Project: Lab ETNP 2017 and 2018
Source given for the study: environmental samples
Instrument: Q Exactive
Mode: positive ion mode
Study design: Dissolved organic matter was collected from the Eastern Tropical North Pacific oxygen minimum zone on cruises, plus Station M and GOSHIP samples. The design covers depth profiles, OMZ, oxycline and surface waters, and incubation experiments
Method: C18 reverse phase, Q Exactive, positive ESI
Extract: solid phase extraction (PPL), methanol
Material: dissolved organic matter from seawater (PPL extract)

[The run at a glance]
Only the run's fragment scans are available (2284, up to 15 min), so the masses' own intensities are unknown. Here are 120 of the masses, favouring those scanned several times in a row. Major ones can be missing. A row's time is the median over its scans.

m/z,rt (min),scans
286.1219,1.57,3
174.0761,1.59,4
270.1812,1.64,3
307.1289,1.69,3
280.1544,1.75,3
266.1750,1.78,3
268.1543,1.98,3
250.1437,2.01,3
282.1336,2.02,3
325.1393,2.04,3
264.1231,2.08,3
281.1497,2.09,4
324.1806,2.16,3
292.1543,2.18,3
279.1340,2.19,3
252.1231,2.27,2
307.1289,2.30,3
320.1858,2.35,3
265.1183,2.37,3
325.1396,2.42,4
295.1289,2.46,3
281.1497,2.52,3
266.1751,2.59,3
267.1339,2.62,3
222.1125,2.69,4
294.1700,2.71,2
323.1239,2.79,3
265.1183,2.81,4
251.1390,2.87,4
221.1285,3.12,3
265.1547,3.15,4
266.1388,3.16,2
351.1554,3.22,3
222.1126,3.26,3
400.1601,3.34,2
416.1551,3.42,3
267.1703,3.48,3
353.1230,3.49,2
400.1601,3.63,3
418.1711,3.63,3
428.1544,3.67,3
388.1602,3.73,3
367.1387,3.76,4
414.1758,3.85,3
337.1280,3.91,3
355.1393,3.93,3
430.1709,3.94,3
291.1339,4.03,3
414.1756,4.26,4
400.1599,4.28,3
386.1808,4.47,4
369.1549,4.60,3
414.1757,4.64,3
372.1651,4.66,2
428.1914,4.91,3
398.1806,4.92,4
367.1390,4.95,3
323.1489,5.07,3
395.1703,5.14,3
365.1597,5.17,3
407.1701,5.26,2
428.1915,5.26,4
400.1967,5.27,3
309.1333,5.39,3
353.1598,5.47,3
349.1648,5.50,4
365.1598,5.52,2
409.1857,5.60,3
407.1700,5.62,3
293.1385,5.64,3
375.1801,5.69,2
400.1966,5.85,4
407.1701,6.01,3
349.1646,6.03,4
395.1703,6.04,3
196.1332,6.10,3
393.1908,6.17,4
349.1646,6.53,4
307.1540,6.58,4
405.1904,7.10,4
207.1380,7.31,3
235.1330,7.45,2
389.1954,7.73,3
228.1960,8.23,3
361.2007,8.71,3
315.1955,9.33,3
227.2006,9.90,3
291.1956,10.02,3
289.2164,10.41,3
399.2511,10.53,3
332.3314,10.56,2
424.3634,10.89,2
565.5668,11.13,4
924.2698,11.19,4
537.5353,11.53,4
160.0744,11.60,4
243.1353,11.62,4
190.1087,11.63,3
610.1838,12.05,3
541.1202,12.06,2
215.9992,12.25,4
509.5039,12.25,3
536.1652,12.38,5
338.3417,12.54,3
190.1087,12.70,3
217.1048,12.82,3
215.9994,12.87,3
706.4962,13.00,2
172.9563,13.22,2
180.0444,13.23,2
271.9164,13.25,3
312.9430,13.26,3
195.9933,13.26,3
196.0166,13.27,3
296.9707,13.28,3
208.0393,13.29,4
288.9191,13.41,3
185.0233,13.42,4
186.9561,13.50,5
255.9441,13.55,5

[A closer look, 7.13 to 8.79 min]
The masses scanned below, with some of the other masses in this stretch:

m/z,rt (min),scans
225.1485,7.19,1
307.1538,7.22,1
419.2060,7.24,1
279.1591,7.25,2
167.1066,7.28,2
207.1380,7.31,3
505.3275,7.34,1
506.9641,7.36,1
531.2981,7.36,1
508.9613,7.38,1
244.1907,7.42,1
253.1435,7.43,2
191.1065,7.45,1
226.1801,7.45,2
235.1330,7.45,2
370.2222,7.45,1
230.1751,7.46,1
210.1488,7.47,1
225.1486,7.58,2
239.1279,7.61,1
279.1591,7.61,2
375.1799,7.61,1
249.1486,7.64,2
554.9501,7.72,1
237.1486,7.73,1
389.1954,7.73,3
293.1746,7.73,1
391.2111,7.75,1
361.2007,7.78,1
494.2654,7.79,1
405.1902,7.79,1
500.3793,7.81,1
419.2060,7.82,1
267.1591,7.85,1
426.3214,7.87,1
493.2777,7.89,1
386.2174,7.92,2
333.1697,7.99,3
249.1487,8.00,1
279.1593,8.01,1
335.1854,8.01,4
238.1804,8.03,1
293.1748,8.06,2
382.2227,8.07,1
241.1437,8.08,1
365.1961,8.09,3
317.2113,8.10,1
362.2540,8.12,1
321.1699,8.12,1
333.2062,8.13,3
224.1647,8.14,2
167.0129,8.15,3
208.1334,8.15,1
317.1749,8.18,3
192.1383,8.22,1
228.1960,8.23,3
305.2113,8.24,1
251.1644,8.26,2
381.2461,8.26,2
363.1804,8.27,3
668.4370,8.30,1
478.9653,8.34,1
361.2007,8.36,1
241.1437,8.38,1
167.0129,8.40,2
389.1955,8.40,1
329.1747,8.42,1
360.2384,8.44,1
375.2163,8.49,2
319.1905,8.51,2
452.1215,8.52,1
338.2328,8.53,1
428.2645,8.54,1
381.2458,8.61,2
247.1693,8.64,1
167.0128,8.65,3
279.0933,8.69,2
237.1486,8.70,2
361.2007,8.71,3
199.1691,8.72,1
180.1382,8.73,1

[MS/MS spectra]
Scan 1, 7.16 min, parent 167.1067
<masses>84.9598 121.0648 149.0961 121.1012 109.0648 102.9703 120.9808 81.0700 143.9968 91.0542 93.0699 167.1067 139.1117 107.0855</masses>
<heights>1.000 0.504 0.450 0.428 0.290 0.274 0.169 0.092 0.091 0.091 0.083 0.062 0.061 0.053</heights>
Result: Ion formula C10H15O2+; adduct and structure open.
Annotated peaks:
m/z 167.1067 C10H15O2+ precursor
m/z 149.0961 C10H13O+ loss of H2O
m/z 139.1117 C9H15O+ loss of CO
m/z 121.0648 C8H9O+ loss of C2H6O
m/z 109.0648 C7H9O+ loss of C3H6O
m/z 107.0855 C8H11+ loss of C2H4O2
m/z 93.0699 C7H9+ loss of C3H6O2
m/z 91.0542 C7H7+ loss of C3H8O2
m/z 81.0700 C6H9+ loss of C4H6O2

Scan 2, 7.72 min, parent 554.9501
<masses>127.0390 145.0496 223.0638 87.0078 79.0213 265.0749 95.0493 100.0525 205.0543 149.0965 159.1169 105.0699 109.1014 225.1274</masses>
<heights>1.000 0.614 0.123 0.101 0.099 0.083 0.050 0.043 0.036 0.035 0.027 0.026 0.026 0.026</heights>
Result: Fragments with one fitting formula: 145.0496 C6H9O4+, 127.0390 C6H7O3+, 95.0493 C6H7O+, 87.0078 C3H3O3+.

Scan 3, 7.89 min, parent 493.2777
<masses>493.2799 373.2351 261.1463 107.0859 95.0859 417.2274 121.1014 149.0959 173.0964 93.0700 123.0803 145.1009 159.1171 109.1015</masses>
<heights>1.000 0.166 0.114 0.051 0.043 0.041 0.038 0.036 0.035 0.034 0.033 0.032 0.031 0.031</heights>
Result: Ion formula probably C25H42NaO8+.
Annotated peaks:
m/z 493.2799 C25H42NaO8+ precursor
m/z 373.2351 C21H34NaO4+ loss of C4H8O4
m/z 261.1463 C14H22NaO3+
m/z 173.0964 C12H13O+
m/z 159.1171 C12H15+
m/z 149.0959 C10H13O+
m/z 123.0803 C8H11O+
m/z 109.1015 C8H13+
m/z 107.0859 C8H11+
m/z 95.0859 C7H11+
m/z 93.0700 C7H9+

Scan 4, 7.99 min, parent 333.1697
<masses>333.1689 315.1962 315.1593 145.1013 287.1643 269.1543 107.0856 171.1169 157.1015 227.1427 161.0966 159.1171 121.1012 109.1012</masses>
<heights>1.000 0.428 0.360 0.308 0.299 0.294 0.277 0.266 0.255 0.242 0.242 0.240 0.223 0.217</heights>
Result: Ion formula C19H25O5+; adduct and structure open.
Annotated peaks:
m/z 333.1689 C19H25O5+ precursor
m/z 315.1593 C19H23O4+ loss of H2O
m/z 287.1643 C18H23O3+ loss of CH2O2
m/z 269.1543 C18H21O2+ loss of CH2O2 + H2O
m/z 227.1427 C16H19O+ loss of C3H6O4
m/z 171.1169 C13H15+ loss of C6H10O5
m/z 161.0966 C11H13O+ loss of C8H12O4
m/z 159.1171 C12H15+ loss of C7H10O5
m/z 157.1015 C12H13+ loss of C7H12O5
m/z 109.1012 C8H13+
m/z 107.0856 C8H11+

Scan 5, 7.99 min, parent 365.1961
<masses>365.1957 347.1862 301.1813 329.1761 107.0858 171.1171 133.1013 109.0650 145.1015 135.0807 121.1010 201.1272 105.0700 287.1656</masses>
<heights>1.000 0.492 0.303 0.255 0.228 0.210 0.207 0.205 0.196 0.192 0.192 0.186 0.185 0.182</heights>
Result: C20H29O6+; most likely C20H28O6 as [M+H]+. No structure assigned.
Annotated peaks:
m/z 365.1957 C20H29O6+ precursor
m/z 347.1862 C20H27O5+ loss of H2O
m/z 329.1761 C20H25O4+ loss of 2 H2O
m/z 201.1272 C14H17O+ loss of C6H12O5
m/z 171.1171 C13H15+ loss of C7H14O6
m/z 135.0807 C9H11O+
m/z 109.0650 C7H9O+
m/z 107.0858 C8H11+
m/z 105.0700 C8H9+

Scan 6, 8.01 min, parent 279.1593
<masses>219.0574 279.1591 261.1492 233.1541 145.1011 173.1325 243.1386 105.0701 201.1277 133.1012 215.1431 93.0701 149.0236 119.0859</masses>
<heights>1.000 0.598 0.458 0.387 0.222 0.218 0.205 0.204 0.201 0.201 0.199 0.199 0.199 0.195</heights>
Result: C16H23O4+; most likely C16H22O4 as [M+H]+. No structure assigned.
Annotated peaks:
m/z 279.1591 C16H23O4+ precursor
m/z 261.1492 C16H21O3+ loss of H2O
m/z 243.1386 C16H19O2+ loss of 2 H2O
m/z 233.1541 C15H21O2+ loss of CH2O2
m/z 215.1431 C15H19O+ loss of CH2O2 + H2O
m/z 201.1277 C14H17O+ loss of C2H6O3
m/z 173.1325 C13H17+ loss of C3H6O4
m/z 149.0236 C8H5O3+ loss of C8H18O
m/z 119.0859 C9H11+ loss of C7H12O4
m/z 105.0701 C8H9+ loss of C8H14O4
m/z 93.0701 C7H9+ loss of C9H14O4

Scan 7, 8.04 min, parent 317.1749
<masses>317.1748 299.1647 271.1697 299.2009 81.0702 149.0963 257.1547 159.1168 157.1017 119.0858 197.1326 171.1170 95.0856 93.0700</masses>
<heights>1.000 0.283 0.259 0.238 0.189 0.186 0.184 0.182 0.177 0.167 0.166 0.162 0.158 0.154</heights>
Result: C19H25O4+; most likely C19H24O4 as [M+H]+. No structure assigned.
Annotated peaks:
m/z 317.1748 C19H25O4+ precursor
m/z 299.1647 C19H23O3+ loss of H2O
m/z 271.1697 C18H23O2+ loss of CH2O2
m/z 257.1547 C17H21O2+ loss of C2H4O2
m/z 197.1326 C15H17+ loss of C4H8O4
m/z 171.1170 C13H15+ loss of C6H10O4
m/z 159.1168 C12H15+ loss of C7H10O4
m/z 157.1017 C12H13+ loss of C7H12O4
m/z 149.0963 C10H13O+ loss of C9H12O3
m/z 119.0858 C9H11+ loss of C10H14O4
m/z 95.0856 C7H11+
m/z 93.0700 C7H9+
m/z 81.0702 C6H9+

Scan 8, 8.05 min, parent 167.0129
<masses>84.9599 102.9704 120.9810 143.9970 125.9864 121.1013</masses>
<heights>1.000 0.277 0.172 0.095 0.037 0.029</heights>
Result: Reads as inorganic or metal-containing ion.

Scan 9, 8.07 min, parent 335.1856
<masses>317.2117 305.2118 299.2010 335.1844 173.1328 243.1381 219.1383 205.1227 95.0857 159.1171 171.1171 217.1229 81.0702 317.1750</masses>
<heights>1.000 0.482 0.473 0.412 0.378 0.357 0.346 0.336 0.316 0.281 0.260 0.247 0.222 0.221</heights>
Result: Ion formula C19H27O5+; adduct and structure open. A better scan would help confirm this.
Annotated peaks:
m/z 335.1844 C19H27O5+ precursor
m/z 317.1750 C19H25O4+ loss of H2O
m/z 243.1381 C16H19O2+ loss of C3H8O3
m/z 219.1383 C14H19O2+ loss of C5H8O3
m/z 217.1229 C14H17O2+ loss of C5H10O3
m/z 205.1227 C13H17O2+ loss of C6H10O3
m/z 173.1328 C13H17+ loss of C6H10O5
m/z 171.1171 C13H15+ loss of C6H12O5
m/z 159.1171 C12H15+ loss of C7H12O5
m/z 95.0857 C7H11+
m/z 81.0702 C6H9+

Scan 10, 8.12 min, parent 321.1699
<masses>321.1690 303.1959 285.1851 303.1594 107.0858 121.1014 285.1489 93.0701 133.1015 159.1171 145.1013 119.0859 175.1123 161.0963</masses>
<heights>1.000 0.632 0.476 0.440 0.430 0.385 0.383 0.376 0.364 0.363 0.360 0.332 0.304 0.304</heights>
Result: C18H25O5+; most likely C18H24O5 as [M+H]+. No structure assigned.
Annotated peaks:
m/z 321.1690 C18H25O5+ precursor
m/z 303.1594 C18H23O4+ loss of H2O
m/z 285.1489 C18H21O3+ loss of 2 H2O
m/z 175.1123 C12H15O+ loss of C6H10O4
m/z 161.0963 C11H13O+ loss of C7H12O4
m/z 159.1171 C12H15+ loss of C6H10O5
m/z 119.0859 C9H11+
m/z 107.0858 C8H11+
m/z 93.0701 C7H9+

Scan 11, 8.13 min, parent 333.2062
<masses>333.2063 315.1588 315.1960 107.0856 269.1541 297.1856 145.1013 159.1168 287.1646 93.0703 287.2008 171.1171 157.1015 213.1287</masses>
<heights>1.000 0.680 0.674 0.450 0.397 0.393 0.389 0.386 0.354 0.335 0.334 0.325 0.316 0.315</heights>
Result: Ion formula C20H29O4+; adduct and structure open.
Annotated peaks:
m/z 333.2063 C20H29O4+ precursor
m/z 315.1960 C20H27O3+ loss of H2O
m/z 297.1856 C20H25O2+ loss of 2 H2O
m/z 287.2008 C19H27O2+ loss of CH2O2
m/z 287.1646 C18H23O3+ loss of C2H6O
m/z 269.1541 C18H21O2+
m/z 171.1171 C13H15+ loss of C7H14O4
m/z 159.1168 C12H15+ loss of C8H14O4
m/z 157.1015 C12H13+ loss of C8H16O4
m/z 107.0856 C8H11+
m/z 93.0703 C7H9+

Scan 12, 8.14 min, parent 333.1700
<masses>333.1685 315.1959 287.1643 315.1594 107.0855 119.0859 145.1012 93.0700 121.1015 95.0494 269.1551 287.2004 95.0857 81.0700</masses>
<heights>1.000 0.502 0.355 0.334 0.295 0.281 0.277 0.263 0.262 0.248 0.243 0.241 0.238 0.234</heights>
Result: Ion formula C19H25O5+; adduct and structure open.
Annotated peaks:
m/z 333.1685 C19H25O5+ precursor
m/z 315.1594 C19H23O4+ loss of H2O
m/z 287.1643 C18H23O3+ loss of CH2O2
m/z 119.0859 C9H11+
m/z 107.0855 C8H11+
m/z 95.0857 C7H11+
m/z 95.0494 C6H7O+
m/z 93.0700 C7H9+
m/z 81.0700 C6H9+

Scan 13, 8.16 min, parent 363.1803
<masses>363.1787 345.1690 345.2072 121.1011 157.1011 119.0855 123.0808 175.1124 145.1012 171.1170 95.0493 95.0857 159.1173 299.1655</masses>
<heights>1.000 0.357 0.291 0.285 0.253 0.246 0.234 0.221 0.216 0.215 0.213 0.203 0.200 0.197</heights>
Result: C20H27O6+; most likely C20H26O6 as [M+H]+. No structure assigned.
Annotated peaks:
m/z 363.1787 C20H27O6+ precursor
m/z 345.1690 C20H25O5+ loss of H2O
m/z 299.1655 C19H23O3+ loss of CH2O2 + H2O
m/z 175.1124 C12H15O+ loss of C8H12O5
m/z 171.1170 C13H15+ loss of C7H12O6
m/z 159.1173 C12H15+
m/z 157.1011 C12H13+
m/z 123.0808 C8H11O+
m/z 119.0855 C9H11+
m/z 95.0857 C7H11+
m/z 95.0493 C6H7O+

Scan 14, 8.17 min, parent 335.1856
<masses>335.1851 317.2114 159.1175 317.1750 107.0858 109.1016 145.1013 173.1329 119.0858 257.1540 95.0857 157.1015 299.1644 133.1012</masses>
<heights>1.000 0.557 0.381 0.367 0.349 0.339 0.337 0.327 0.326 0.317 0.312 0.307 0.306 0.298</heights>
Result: Ion formula C19H27O5+; adduct and structure open.
Annotated peaks:
m/z 335.1851 C19H27O5+ precursor
m/z 317.1750 C19H25O4+ loss of H2O
m/z 299.1644 C19H23O3+ loss of 2 H2O
m/z 257.1540 C17H21O2+ loss of C2H6O3
m/z 173.1329 C13H17+ loss of C6H10O5
m/z 159.1175 C12H15+ loss of C7H12O5
m/z 157.1015 C12H13+ loss of C7H14O5
m/z 119.0858 C9H11+
m/z 109.1016 C8H13+
m/z 107.0858 C8H11+
m/z 95.0857 C7H11+

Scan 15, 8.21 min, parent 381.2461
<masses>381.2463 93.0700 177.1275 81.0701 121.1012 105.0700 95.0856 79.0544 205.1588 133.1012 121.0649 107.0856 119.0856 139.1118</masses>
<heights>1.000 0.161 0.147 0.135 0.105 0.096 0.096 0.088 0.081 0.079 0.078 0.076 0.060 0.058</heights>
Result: Tentative formulas, best first: C22H37O3S+ 0.53. Under C22H37O3S+: peaks explained: 205.1588 C14H21O+, 177.1275 C12H17O+, 139.1118 C9H15O+, 121.0649 C8H9O+, 119.0856 C9H11+, 107.0856 C8H11+, 105.0700 C8H9+, 95.0856 C7H11+, 93.0700 C7H9+, 81.0701 C6H9+, 79.0544 C6H7+.

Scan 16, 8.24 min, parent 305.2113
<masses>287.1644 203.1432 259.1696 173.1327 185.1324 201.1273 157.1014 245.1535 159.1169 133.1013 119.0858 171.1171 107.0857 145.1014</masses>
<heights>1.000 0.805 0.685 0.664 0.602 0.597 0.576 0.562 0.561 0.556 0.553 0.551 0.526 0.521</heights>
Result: Ion formula C19H29O3+; adduct and structure open.
Annotated peaks:
m/z 259.1696 C17H23O2+ loss of C2H6O
m/z 245.1535 C16H21O2+ loss of C3H8O
m/z 203.1432 C14H19O+ loss of C5H10O2
m/z 201.1273 C14H17O+ loss of C5H12O2
m/z 185.1324 C14H17+ loss of C5H12O3
m/z 173.1327 C13H17+ loss of C6H12O3
m/z 171.1171 C13H15+ loss of C6H14O3
m/z 159.1169 C12H15+ loss of C7H14O3
m/z 157.1014 C12H13+ loss of C7H16O3
m/z 119.0858 C9H11+ loss of C10H18O3
m/z 107.0857 C8H11+ loss of C11H18O3

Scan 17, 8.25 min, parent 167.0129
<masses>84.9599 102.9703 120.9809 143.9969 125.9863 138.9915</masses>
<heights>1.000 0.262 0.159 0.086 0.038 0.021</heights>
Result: Reads as inorganic or metal-containing ion.

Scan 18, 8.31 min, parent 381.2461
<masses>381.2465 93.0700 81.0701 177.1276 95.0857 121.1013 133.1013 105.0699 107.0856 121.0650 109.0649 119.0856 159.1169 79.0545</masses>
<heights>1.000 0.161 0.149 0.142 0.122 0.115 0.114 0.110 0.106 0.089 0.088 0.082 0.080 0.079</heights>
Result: Tentative formulas, best first: C22H37O3S+ 0.55. Under C22H37O3S+: assigned ions: 177.1276 C12H17O+, 159.1169 C12H15+, 121.0650 C8H9O+, 119.0856 C9H11+, 109.0649 C7H9O+, 107.0856 C8H11+, 105.0699 C8H9+, 95.0857 C7H11+, 93.0700 C7H9+, 81.0701 C6H9+, 79.0545 C6H7+.

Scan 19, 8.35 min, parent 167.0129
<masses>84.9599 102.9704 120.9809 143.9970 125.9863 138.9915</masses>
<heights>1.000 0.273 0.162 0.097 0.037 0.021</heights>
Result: Reads as inorganic or metal-containing ion.

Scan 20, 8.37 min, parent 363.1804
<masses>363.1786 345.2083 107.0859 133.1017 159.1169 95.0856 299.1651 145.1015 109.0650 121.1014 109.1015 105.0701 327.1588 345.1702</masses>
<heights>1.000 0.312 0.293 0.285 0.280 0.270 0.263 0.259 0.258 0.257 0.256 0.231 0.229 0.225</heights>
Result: C20H27O6+; most likely C20H26O6 as [M+H]+. No structure assigned.
Annotated peaks:
m/z 363.1786 C20H27O6+ precursor
m/z 345.1702 C20H25O5+ loss of H2O
m/z 327.1588 C20H23O4+ loss of 2 H2O
m/z 299.1651 C19H23O3+ loss of CH2O2 + H2O
m/z 159.1169 C12H15+
m/z 109.1015 C8H13+
m/z 109.0650 C7H9O+
m/z 107.0859 C8H11+
m/z 105.0701 C8H9+
m/z 95.0856 C7H11+

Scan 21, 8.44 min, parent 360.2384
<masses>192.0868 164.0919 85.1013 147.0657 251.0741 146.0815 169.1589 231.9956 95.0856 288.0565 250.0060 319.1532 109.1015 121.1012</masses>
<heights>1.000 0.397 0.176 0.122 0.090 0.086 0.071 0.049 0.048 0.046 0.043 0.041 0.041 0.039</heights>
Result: C18H34NO6+; most likely C18H33NO6 as [M+H]+. No structure assigned.
Annotated peaks:
m/z 192.0868 C7H14NO5+ loss of C11H20O
m/z 169.1589 C11H21O+ loss of C7H13NO5
m/z 164.0919 C6H14NO4+ loss of C12H20O2
m/z 147.0657 C6H11O4+
m/z 146.0815 C6H12NO3+
m/z 109.1015 C8H13+
m/z 95.0856 C7H11+
m/z 85.1013 C6H13+

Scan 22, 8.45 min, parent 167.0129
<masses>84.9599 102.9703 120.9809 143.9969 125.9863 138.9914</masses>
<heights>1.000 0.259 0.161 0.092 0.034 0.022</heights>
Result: Reads as inorganic or metal-containing ion.

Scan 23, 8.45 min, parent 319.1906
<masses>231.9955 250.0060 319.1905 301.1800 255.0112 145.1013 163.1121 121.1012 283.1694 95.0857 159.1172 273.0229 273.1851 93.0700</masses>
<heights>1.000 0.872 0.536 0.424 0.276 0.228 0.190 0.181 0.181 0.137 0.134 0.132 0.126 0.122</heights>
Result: Ion formula C19H27O4+; adduct and structure open.
Annotated peaks:
m/z 319.1905 C19H27O4+ precursor
m/z 301.1800 C19H25O3+ loss of H2O
m/z 283.1694 C19H23O2+ loss of 2 H2O
m/z 273.1851 C18H25O2+ loss of CH2O2
m/z 163.1121 C11H15O+ loss of C8H12O3
m/z 159.1172 C12H15+ loss of C7H12O4
m/z 95.0857 C7H11+
m/z 93.0700 C7H9+

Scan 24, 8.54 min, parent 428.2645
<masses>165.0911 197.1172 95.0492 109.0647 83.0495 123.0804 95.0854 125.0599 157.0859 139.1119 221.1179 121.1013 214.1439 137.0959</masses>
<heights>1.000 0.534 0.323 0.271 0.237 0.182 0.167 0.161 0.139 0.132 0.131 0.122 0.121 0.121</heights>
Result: Ion formula C22H38NO7+; adduct and structure open.
Annotated peaks:
m/z 221.1179 C13H17O3+
m/z 214.1439 C11H20NO3+
m/z 197.1172 C11H17O3+
m/z 165.0911 C10H13O2+
m/z 157.0859 C8H13O3+
m/z 139.1119 C9H15O+
m/z 137.0959 C9H13O+
m/z 125.0599 C7H9O2+
m/z 123.0804 C8H11O+
m/z 109.0647 C7H9O+
m/z 95.0854 C7H11+
m/z 95.0492 C6H7O+
m/z 83.0495 C5H7O+

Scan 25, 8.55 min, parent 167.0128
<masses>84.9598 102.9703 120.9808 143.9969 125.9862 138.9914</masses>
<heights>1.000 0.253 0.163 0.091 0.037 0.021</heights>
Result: Reads as inorganic or metal-containing ion.

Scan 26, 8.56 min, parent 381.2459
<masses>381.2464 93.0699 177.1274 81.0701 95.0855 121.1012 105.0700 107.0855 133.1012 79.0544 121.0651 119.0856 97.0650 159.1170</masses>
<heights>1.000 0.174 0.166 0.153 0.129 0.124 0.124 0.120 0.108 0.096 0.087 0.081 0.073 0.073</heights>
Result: Tentative formulas, best first: C22H37O3S+ 0.57. Under C22H37O3S+: assigned product ions: 177.1274 C12H17O+, 159.1170 C12H15+, 121.0651 C8H9O+, 119.0856 C9H11+, 107.0855 C8H11+, 105.0700 C8H9+, 97.0650 C6H9O+, 95.0855 C7H11+, 93.0699 C7H9+, 81.0701 C6H9+, 79.0544 C6H7+.

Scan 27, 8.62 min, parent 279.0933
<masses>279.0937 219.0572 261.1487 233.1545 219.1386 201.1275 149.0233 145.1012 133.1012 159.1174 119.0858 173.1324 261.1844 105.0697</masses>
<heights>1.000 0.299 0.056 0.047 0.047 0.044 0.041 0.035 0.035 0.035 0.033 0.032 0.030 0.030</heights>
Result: Ion formula C18H16OP+; adduct and structure open.

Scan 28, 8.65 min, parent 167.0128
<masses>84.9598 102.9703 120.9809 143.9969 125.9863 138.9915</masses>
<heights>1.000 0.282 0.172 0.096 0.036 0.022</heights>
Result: Reads as inorganic or metal-containing ion.

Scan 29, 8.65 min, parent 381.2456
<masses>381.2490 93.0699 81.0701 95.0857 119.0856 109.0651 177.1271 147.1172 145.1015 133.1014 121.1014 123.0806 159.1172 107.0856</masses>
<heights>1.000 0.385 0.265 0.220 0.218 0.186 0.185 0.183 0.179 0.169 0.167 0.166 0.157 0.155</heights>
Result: Tentative formulas, best first: C22H37O3S+ 0.56. Under C22H37O3S+: fragments: 177.1271 C12H17O+, 159.1172 C12H15+, 147.1172 C11H15+, 123.0806 C8H11O+, 119.0856 C9H11+, 109.0651 C7H9O+, 107.0856 C8H11+, 95.0857 C7H11+, 93.0699 C7H9+, 81.0701 C6H9+.

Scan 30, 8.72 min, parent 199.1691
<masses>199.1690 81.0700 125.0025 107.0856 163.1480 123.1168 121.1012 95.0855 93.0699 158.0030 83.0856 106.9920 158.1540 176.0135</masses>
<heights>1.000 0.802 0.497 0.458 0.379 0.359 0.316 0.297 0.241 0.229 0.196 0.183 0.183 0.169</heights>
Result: C12H23O2+; most likely C12H22O2 as [M+H]+. No structure assigned.
Annotated peaks:
m/z 199.1690 C12H23O2+ precursor
m/z 163.1480 C12H19+ loss of 2 H2O
m/z 123.1168 C9H15+ loss of C3H8O2
m/z 107.0856 C8H11+
m/z 95.0855 C7H11+ loss of C5H12O2
m/z 93.0699 C7H9+
m/z 83.0856 C6H11+ loss of C6H12O2
m/z 81.0700 C6H9+ loss of C6H14O2

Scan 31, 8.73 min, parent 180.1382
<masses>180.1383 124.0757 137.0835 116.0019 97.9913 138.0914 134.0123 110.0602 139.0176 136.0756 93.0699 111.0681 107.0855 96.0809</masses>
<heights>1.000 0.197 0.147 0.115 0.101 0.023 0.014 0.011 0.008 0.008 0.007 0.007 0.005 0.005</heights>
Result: Ion formula C11H18NO+; adduct and structure open.
Annotated peaks:
m/z 180.1383 C11H18NO+ precursor
m/z 138.0914 C8H12NO+ loss of C3H6
m/z 137.0835 C8H11NO+•
m/z 124.0757 C7H10NO+ loss of C4H8
m/z 110.0602 C6H8NO+ loss of C5H10

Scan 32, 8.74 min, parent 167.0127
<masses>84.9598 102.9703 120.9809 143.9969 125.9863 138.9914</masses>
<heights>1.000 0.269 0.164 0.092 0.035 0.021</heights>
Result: Reads as inorganic or metal-containing ion.

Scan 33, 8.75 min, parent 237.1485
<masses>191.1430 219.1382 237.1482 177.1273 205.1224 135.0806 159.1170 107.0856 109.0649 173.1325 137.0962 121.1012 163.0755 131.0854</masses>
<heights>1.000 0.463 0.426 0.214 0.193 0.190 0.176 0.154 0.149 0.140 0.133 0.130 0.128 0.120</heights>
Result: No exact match. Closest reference: Damsin, C=C1C(=O)OC2C1CCC(C)C1CCC(=O)C12C ([M+H]+ 249.1485), shifted by -12.0000 (-C). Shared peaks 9, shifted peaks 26. Ion C14H21O3+, neutral C14H20O3. The formula is firmer than the structure.
Annotated peaks:
m/z 237.1482 C14H21O3+ precursor
m/z 219.1382 C14H19O2+ loss of H2O
m/z 191.1430 C13H19O+ loss of CH2O2
m/z 177.1273 C12H17O+ loss of C2H4O2
m/z 173.1325 C13H17+ loss of CH2O2 + H2O
m/z 163.0755 C10H11O2+ loss of C4H10O
m/z 159.1170 C12H15+ loss of C2H6O3
m/z 137.0962 C9H13O+ loss of C5H8O2
m/z 135.0806 C9H11O+ loss of C5H10O2
m/z 131.0854 C10H11+ loss of C4H10O3
m/z 109.0649 C7H9O+ loss of C7H12O2
m/z 107.0856 C8H11+ loss of C6H10O3

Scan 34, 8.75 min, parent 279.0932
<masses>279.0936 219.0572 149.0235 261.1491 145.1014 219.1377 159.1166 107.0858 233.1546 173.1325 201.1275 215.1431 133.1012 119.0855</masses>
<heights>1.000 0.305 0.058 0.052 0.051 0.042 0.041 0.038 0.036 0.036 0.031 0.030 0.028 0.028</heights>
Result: Ion formula C18H16OP+; adduct and structure open.

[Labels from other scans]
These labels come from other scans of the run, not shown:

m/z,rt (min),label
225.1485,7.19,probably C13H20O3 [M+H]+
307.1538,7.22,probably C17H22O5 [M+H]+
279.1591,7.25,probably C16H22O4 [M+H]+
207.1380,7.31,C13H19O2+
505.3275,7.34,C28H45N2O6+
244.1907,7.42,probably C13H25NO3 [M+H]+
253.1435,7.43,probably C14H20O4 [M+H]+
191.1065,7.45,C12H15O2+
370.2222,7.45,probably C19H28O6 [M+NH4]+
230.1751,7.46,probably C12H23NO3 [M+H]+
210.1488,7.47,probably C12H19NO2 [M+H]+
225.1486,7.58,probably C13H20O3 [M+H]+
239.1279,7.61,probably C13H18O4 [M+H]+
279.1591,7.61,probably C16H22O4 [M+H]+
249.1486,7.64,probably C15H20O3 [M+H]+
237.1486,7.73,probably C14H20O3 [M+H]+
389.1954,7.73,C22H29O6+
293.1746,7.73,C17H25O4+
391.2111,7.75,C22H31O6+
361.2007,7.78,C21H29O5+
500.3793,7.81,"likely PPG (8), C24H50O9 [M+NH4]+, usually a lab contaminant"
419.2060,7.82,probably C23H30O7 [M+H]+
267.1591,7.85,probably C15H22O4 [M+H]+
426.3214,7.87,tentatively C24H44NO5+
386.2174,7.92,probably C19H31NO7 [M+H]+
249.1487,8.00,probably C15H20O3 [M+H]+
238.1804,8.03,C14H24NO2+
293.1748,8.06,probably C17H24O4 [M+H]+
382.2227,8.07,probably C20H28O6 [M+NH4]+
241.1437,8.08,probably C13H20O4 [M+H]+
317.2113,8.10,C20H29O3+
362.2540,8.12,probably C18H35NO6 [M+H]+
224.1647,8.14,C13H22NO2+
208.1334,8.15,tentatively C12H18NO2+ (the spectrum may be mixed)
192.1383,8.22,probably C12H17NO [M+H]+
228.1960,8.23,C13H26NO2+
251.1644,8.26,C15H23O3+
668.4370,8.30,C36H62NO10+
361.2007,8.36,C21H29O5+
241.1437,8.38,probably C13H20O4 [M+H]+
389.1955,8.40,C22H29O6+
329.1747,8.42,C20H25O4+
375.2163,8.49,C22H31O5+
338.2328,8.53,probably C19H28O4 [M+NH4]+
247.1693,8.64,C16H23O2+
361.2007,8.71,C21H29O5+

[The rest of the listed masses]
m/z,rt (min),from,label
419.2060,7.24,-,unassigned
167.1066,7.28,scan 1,C10H15O2+
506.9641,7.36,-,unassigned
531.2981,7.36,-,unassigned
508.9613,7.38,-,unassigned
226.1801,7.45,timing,probably [M+H-H2O]+ of the molecule that gives 244.1907 (C13H25NO3)
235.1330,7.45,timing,probably [M+H-H2O]+ of the molecule that gives 253.1435 (C14H20O4)
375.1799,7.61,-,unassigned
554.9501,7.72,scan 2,unassigned
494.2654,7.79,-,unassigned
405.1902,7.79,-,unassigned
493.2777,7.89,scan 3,tentatively C25H42NaO8+
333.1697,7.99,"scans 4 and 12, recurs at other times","C19H25O5+ (perhaps background, or a peak's tail)"
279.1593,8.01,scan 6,probably C16H22O4 [M+H]+
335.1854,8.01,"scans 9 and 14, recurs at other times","probably C19H27O5+ (perhaps background, or a peak's tail)"
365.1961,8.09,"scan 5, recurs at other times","probably C20H28O6 [M+H]+ (perhaps background, or a peak's tail)"
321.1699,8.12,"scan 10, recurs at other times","probably C18H24O5 [M+H]+ (perhaps background, or a peak's tail)"
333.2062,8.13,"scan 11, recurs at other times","C20H29O4+ (perhaps background, or a peak's tail)"
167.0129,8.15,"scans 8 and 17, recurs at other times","probably an inorganic or metal-containing ion (perhaps background, or a peak's tail)"
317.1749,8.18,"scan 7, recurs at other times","probably C19H24O4 [M+H]+ (perhaps background, or a peak's tail)"
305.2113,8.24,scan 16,C19H29O3+
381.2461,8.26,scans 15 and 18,unassigned
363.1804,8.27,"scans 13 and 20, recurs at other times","probably C20H26O6 [M+H]+ (perhaps background, or a peak's tail)"
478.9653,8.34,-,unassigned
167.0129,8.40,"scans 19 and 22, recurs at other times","probably an inorganic or metal-containing ion (perhaps background, or a peak's tail)"
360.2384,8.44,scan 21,probably C18H33NO6 [M+H]+
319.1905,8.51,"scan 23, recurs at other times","C19H27O4+ (perhaps background, or a peak's tail)"
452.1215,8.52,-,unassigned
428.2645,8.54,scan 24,C22H38NO7+
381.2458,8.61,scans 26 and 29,unassigned
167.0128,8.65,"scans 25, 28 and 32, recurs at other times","probably an inorganic or metal-containing ion (perhaps background, or a peak's tail)"
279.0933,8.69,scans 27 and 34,probably C18H16OP+
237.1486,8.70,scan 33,probably C14H20O3 [M+H]+
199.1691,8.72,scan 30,probably C12H22O2 [M+H]+
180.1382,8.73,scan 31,C11H18NO+

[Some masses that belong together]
- At 7.42 min, 2 masses probably come from one molecule, C13H25NO3: 244.1907 [M+H]+ and 226.1801 [M+H-H2O]+.
- At 7.43 min, 2 masses probably come from one molecule, C14H20O4: 253.1435 [M+H]+ and 235.1330 [M+H-H2O]+.